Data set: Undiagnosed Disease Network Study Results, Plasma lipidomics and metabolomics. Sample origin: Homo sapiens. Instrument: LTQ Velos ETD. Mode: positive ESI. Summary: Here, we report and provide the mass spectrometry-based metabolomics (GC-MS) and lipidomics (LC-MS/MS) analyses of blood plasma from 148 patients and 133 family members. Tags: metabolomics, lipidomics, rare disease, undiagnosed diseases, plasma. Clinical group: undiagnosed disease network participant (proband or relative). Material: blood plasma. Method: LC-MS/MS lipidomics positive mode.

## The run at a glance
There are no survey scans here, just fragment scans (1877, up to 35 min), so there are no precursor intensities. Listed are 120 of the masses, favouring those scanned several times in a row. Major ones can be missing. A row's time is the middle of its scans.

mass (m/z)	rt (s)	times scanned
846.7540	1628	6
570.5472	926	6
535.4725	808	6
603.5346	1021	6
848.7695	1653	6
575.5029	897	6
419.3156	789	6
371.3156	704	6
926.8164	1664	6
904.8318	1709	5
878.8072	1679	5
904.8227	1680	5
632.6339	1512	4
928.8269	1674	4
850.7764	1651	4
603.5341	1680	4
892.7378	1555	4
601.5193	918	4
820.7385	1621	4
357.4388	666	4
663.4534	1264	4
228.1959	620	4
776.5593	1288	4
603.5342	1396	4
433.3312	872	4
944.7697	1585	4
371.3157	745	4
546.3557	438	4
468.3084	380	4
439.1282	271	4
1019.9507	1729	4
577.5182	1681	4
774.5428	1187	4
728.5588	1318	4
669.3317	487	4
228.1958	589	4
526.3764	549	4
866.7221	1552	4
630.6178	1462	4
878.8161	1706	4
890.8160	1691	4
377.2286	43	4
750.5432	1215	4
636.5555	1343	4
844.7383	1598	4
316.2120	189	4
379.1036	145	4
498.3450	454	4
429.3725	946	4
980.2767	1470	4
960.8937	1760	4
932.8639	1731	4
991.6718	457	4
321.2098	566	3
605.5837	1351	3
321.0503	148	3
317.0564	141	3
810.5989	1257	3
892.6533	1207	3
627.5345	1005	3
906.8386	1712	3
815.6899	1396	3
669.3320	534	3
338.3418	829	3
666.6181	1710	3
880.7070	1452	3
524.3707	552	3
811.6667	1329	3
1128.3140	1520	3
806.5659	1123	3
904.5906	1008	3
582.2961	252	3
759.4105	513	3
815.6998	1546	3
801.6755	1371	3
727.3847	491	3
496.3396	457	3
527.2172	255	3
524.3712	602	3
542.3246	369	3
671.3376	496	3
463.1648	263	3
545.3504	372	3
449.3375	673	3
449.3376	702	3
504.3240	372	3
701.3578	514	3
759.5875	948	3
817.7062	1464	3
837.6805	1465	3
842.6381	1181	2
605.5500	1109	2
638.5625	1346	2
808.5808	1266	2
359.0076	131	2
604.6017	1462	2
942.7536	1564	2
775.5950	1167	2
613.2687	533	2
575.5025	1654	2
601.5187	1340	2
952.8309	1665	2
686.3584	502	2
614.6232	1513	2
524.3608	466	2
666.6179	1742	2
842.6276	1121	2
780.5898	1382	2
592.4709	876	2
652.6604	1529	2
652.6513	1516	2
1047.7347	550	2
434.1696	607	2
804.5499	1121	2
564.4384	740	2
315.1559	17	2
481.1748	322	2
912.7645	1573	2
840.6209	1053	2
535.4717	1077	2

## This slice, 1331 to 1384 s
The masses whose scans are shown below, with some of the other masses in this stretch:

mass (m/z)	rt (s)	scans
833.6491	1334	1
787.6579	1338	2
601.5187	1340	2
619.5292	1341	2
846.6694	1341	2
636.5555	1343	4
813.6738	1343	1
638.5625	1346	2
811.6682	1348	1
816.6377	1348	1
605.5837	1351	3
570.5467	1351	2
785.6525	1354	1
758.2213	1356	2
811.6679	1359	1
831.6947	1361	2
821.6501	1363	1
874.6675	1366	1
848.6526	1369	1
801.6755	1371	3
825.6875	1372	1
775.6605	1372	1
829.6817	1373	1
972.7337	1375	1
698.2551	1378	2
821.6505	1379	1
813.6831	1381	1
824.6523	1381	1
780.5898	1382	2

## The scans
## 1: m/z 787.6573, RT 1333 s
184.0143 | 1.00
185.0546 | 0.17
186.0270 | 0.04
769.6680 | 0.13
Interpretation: Tentative composition C45H90N2O6P+. What was isolated is the M+2 isotope of that ion.

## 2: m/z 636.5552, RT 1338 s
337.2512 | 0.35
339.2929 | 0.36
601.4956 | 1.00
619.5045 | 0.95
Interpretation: Tentative composition C39H74NO5+. Much of the strong signal is not assigned to this ion.

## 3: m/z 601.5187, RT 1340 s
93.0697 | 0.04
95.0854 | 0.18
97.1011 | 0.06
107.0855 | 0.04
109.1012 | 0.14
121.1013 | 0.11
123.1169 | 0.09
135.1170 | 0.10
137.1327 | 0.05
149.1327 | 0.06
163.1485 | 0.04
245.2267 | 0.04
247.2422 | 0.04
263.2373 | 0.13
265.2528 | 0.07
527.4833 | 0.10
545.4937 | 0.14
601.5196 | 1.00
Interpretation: Tentative composition C39H69O4+. (p = 0.85).
Peak formulas, by exact mass: 93.0697 C7H9+; 95.0854 C7H11+; 97.1011 C7H13+; 107.0855 C8H11+; 109.1012 C8H13+; 121.1013 C9H13+; 123.1169 C9H15+; 135.1170 C10H15+; 137.1327 C10H17+; 149.1327 C11H17+; 163.1485 C12H19+; 245.2267 C18H29+; 247.2422 C18H31+; 263.2373 C18H31O+; 265.2528 C18H33O+; 527.4833 C36H63O2+ (loss of C3H6O2); 545.4937 C36H65O3+ (loss of C3H4O); 601.5196 C39H69O4+ precursor

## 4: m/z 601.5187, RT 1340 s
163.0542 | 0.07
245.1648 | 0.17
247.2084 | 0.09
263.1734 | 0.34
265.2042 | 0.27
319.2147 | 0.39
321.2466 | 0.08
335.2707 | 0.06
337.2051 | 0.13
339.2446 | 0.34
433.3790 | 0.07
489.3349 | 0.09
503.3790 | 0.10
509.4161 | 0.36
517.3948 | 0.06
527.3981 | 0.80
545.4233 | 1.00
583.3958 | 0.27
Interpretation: Tentative composition C39H69O4+. A better scan would help confirm this. Much of the strong signal is not assigned to this ion.

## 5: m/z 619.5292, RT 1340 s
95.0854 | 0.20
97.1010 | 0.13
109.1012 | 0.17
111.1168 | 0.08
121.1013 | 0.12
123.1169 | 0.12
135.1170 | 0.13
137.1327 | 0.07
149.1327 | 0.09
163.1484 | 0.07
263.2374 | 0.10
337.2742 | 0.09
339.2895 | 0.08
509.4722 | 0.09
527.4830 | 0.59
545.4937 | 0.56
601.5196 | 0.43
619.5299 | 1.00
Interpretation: Ion C39H71O5+, likely [M+H]+ of C39H70O5; structure open. (p = 0.85).
Peak formulas, by exact mass: 95.0854 C7H11+; 97.1010 C7H13+; 109.1012 C8H13+; 111.1168 C8H15+; 121.1013 C9H13+; 123.1169 C9H15+; 135.1170 C10H15+; 137.1327 C10H17+; 149.1327 C11H17+; 163.1484 C12H19+; 263.2374 C18H31O+; 337.2742 C21H37O3+; 339.2895 C21H39O3+; 509.4722 C36H61O+; 527.4830 C36H63O2+ (loss of C3H8O3); 545.4937 C36H65O3+ (loss of C3H6O2); 601.5196 C39H69O4+ (loss of H2O); 619.5299 C39H71O5+ precursor

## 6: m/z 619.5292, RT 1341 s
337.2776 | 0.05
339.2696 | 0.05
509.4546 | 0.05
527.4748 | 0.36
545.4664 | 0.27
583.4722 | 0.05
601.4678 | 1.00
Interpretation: Composition C39H71O5+; not identified further. A better scan would help confirm this. Much of the strong signal is not assigned to this ion.

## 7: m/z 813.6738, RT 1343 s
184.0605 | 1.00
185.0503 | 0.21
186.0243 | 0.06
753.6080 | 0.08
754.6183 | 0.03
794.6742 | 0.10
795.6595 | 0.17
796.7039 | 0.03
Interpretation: Tentative composition C47H92N2O6P+. What was isolated is the M+2 isotope of that ion.

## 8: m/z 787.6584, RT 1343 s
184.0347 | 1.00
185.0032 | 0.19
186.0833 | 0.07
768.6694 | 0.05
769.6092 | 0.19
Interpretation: Tentative composition C45H90N2O6P+. What was isolated is the M+2 isotope of that ion.

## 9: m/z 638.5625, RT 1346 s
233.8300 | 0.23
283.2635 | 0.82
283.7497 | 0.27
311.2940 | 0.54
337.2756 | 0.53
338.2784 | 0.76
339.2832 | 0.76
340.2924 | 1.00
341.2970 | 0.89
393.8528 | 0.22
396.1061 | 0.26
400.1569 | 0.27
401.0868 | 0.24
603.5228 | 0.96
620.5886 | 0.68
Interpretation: Tentative composition C39H74NO5+. What was isolated is the M+2 isotope of that ion.

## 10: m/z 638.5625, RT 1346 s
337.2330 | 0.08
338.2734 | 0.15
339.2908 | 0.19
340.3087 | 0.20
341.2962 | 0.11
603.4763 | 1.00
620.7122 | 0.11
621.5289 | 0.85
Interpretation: Tentative composition C39H74NO5+. What was isolated is the M+2 isotope of that ion.

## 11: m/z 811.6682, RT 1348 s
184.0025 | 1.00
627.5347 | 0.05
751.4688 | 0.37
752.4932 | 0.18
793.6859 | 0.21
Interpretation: Composition C47H92N2O6P+; not identified further. A better scan would help confirm this.

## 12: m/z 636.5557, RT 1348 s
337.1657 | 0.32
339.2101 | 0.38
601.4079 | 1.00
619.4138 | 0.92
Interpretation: Comes out with scan 5, and the two masses fit one molecule, C39H70O5, as [M+H]+ there and [M+NH4]+ here. That would make the ion C39H74NO5+.

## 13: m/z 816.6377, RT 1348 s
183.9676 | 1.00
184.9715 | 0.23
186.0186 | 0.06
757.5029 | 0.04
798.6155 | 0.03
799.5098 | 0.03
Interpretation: Tentative composition C46H89NO8P+. What was isolated is the M+2 isotope of that ion.

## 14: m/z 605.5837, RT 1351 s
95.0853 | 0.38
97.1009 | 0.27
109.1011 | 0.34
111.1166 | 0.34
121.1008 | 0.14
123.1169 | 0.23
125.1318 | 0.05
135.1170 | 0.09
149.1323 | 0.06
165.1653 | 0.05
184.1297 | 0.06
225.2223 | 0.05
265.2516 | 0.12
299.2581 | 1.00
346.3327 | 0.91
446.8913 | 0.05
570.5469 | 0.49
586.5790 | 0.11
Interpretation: Neutral losses: H2O + NH3 to 570.5469. By mass alone: 149.1323 C11H17+, 135.1170 C10H15+, 125.1318 C9H17+, 123.1169 C9H15+, 121.1008 C9H13+, 111.1166 C8H15+, 109.1011 C8H13+, 97.1009 C7H13+, 95.0853 C7H11+. No confident formula. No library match.

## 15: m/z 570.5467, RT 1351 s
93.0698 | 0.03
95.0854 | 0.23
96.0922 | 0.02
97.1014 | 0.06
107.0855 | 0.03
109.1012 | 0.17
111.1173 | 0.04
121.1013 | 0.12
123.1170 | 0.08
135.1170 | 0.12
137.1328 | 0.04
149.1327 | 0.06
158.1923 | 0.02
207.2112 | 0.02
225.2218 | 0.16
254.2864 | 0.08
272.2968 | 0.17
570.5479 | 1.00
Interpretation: Tentative composition C35H72NO4+. A better scan would help confirm this. (p = 0.73).
Peak formulas, by exact mass: 93.0698 C7H9+; 95.0854 C7H11+; 97.1014 C7H13+; 107.0855 C8H11+; 109.1012 C8H13+; 111.1173 C8H15+; 121.1013 C9H13+; 123.1170 C9H15+; 135.1170 C10H15+; 137.1328 C10H17+; 149.1327 C11H17+; 207.2112 C15H27+; 225.2218 C15H29O+; 570.5479 C35H72NO4+ precursor

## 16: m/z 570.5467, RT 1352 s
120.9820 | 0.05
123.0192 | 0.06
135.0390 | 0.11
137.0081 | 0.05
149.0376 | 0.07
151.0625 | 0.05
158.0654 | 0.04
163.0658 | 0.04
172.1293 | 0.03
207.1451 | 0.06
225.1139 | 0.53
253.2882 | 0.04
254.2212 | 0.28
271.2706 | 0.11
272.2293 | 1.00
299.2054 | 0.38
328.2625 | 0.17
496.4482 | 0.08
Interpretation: Tentative composition C35H72NO4+. A better scan would help confirm this. Much of the strong signal is not assigned to this ion.

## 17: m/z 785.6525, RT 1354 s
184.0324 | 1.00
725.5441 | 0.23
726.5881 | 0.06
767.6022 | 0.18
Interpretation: Tentative composition C45H90N2O6P+. A better scan would help confirm this.

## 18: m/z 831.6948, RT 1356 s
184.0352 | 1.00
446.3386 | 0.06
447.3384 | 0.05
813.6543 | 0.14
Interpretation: Tentative composition C47H96N2O7P+. Another ion of the same compound would help confirm this.

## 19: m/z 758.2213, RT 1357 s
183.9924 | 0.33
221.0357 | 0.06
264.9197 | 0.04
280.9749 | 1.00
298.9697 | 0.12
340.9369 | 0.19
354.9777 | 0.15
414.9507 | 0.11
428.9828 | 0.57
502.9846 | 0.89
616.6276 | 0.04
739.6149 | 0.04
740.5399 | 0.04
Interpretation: Likely siloxane background ion. A better scan would help confirm this. (p = 0.93)

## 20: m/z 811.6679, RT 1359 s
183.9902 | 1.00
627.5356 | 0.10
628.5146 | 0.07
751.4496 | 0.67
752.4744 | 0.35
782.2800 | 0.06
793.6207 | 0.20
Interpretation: Composition C47H92N2O6P+; not identified further. A better scan would help confirm this. Much of the strong signal is not assigned to this ion.

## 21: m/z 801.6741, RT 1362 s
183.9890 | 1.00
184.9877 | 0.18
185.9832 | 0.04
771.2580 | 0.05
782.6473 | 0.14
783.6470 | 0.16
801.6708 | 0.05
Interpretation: A weak lead: SM 41:2;O2, C46H91N2O6P, [M+H]+. What was isolated is the M+2 isotope of that ion. (p = 0.60)

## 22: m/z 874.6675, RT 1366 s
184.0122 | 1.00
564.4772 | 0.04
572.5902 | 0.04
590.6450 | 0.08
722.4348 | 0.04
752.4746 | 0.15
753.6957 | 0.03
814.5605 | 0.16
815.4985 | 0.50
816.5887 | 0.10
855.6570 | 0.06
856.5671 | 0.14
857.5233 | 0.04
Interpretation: Tentative composition C52H93NO7P+. A better scan would help confirm this. (p = 0.79).
Peak formulas, by exact mass: 816.5887 C48H83NO7P+ (loss of C4H10)

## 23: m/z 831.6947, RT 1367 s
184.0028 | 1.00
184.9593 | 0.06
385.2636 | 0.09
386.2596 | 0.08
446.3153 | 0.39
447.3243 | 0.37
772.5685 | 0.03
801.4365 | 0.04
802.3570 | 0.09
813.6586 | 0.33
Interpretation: Tentative composition C47H96N2O7P+. A better scan would help confirm this. (p = 0.72)

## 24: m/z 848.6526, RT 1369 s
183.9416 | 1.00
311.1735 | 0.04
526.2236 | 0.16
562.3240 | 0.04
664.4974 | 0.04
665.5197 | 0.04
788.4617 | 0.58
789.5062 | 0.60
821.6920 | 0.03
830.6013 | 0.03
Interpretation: Tentative composition C50H91NO7P+. A better scan would help confirm this. Much of the strong signal is not assigned to this ion.

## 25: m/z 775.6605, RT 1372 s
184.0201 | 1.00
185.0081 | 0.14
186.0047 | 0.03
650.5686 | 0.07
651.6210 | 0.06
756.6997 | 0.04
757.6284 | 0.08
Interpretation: Tentative composition C44H90N2O6P+. What was isolated is the M+2 isotope of that ion.

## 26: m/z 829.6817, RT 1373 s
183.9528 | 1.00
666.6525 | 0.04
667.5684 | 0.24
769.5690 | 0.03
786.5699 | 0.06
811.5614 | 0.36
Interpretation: Tentative composition C47H94N2O7P+. A better scan would help confirm this.

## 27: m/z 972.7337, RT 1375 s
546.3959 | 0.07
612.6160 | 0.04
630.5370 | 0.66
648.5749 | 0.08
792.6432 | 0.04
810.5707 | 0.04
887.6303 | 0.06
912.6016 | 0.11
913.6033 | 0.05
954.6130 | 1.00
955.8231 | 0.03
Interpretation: Tentative composition C54H102NO13+. A better scan would help confirm this. Much of the strong signal is not assigned to this ion.

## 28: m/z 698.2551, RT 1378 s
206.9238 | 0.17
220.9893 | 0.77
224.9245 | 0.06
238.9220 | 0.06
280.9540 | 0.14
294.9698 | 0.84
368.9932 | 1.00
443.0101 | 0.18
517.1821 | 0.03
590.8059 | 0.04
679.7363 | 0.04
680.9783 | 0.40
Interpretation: Likely siloxane background ion. A better scan would help confirm this. (p = 0.93)

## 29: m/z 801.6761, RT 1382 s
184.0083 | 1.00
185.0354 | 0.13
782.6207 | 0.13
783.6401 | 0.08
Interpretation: A weak lead: SM 41:2;O2, C46H91N2O6P, [M+H]+. What was isolated is the M+2 isotope of that ion. (p = 0.61)

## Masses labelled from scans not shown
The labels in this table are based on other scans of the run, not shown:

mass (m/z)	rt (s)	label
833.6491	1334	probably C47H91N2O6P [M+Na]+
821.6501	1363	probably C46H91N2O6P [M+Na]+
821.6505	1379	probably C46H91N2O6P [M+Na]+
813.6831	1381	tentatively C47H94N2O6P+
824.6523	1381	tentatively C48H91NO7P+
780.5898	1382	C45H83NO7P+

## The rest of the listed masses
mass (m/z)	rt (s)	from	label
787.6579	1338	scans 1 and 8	perhaps an isotope peak of C45H90N2O6P+
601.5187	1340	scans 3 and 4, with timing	probably [M+H-H2O]+ of the molecule that gives 619.5292 (C39H70O5)
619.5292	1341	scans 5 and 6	probably C39H70O5 [M+H]+
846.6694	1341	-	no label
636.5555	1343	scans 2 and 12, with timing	probably [M+NH4]+ of the molecule that gives 619.5292 (C39H70O5)
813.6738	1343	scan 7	perhaps an isotope peak of C47H92N2O6P+
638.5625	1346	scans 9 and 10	perhaps an isotope peak of C39H74NO5+
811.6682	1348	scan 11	probably C47H92N2O6P+
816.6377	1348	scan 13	perhaps an isotope peak of C46H89NO8P+
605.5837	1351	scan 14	no label
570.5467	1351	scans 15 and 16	tentatively C35H72NO4+
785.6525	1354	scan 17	tentatively C45H90N2O6P+
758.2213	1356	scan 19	probably a siloxane background ion
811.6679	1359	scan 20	probably C47H92N2O6P+ (the spectrum may be mixed)
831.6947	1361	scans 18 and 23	tentatively C47H96N2O7P+
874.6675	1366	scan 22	tentatively C52H93NO7P+
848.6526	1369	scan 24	tentatively C50H91NO7P+ (the spectrum may be mixed)
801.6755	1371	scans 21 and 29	perhaps an isotope peak of C46H92N2O6P+
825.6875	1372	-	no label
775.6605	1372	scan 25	perhaps an isotope peak of C44H90N2O6P+
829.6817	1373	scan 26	tentatively C47H94N2O7P+
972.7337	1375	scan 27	tentatively C54H102NO13+ (the spectrum may be mixed)
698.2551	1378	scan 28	probably a siloxane background ion

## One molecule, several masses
- At 1341 s, 3 masses probably come from one molecule, C39H70O5: 619.5292 [M+H]+, 636.5555 [M+NH4]+ and 601.5187 [M+H-H2O]+.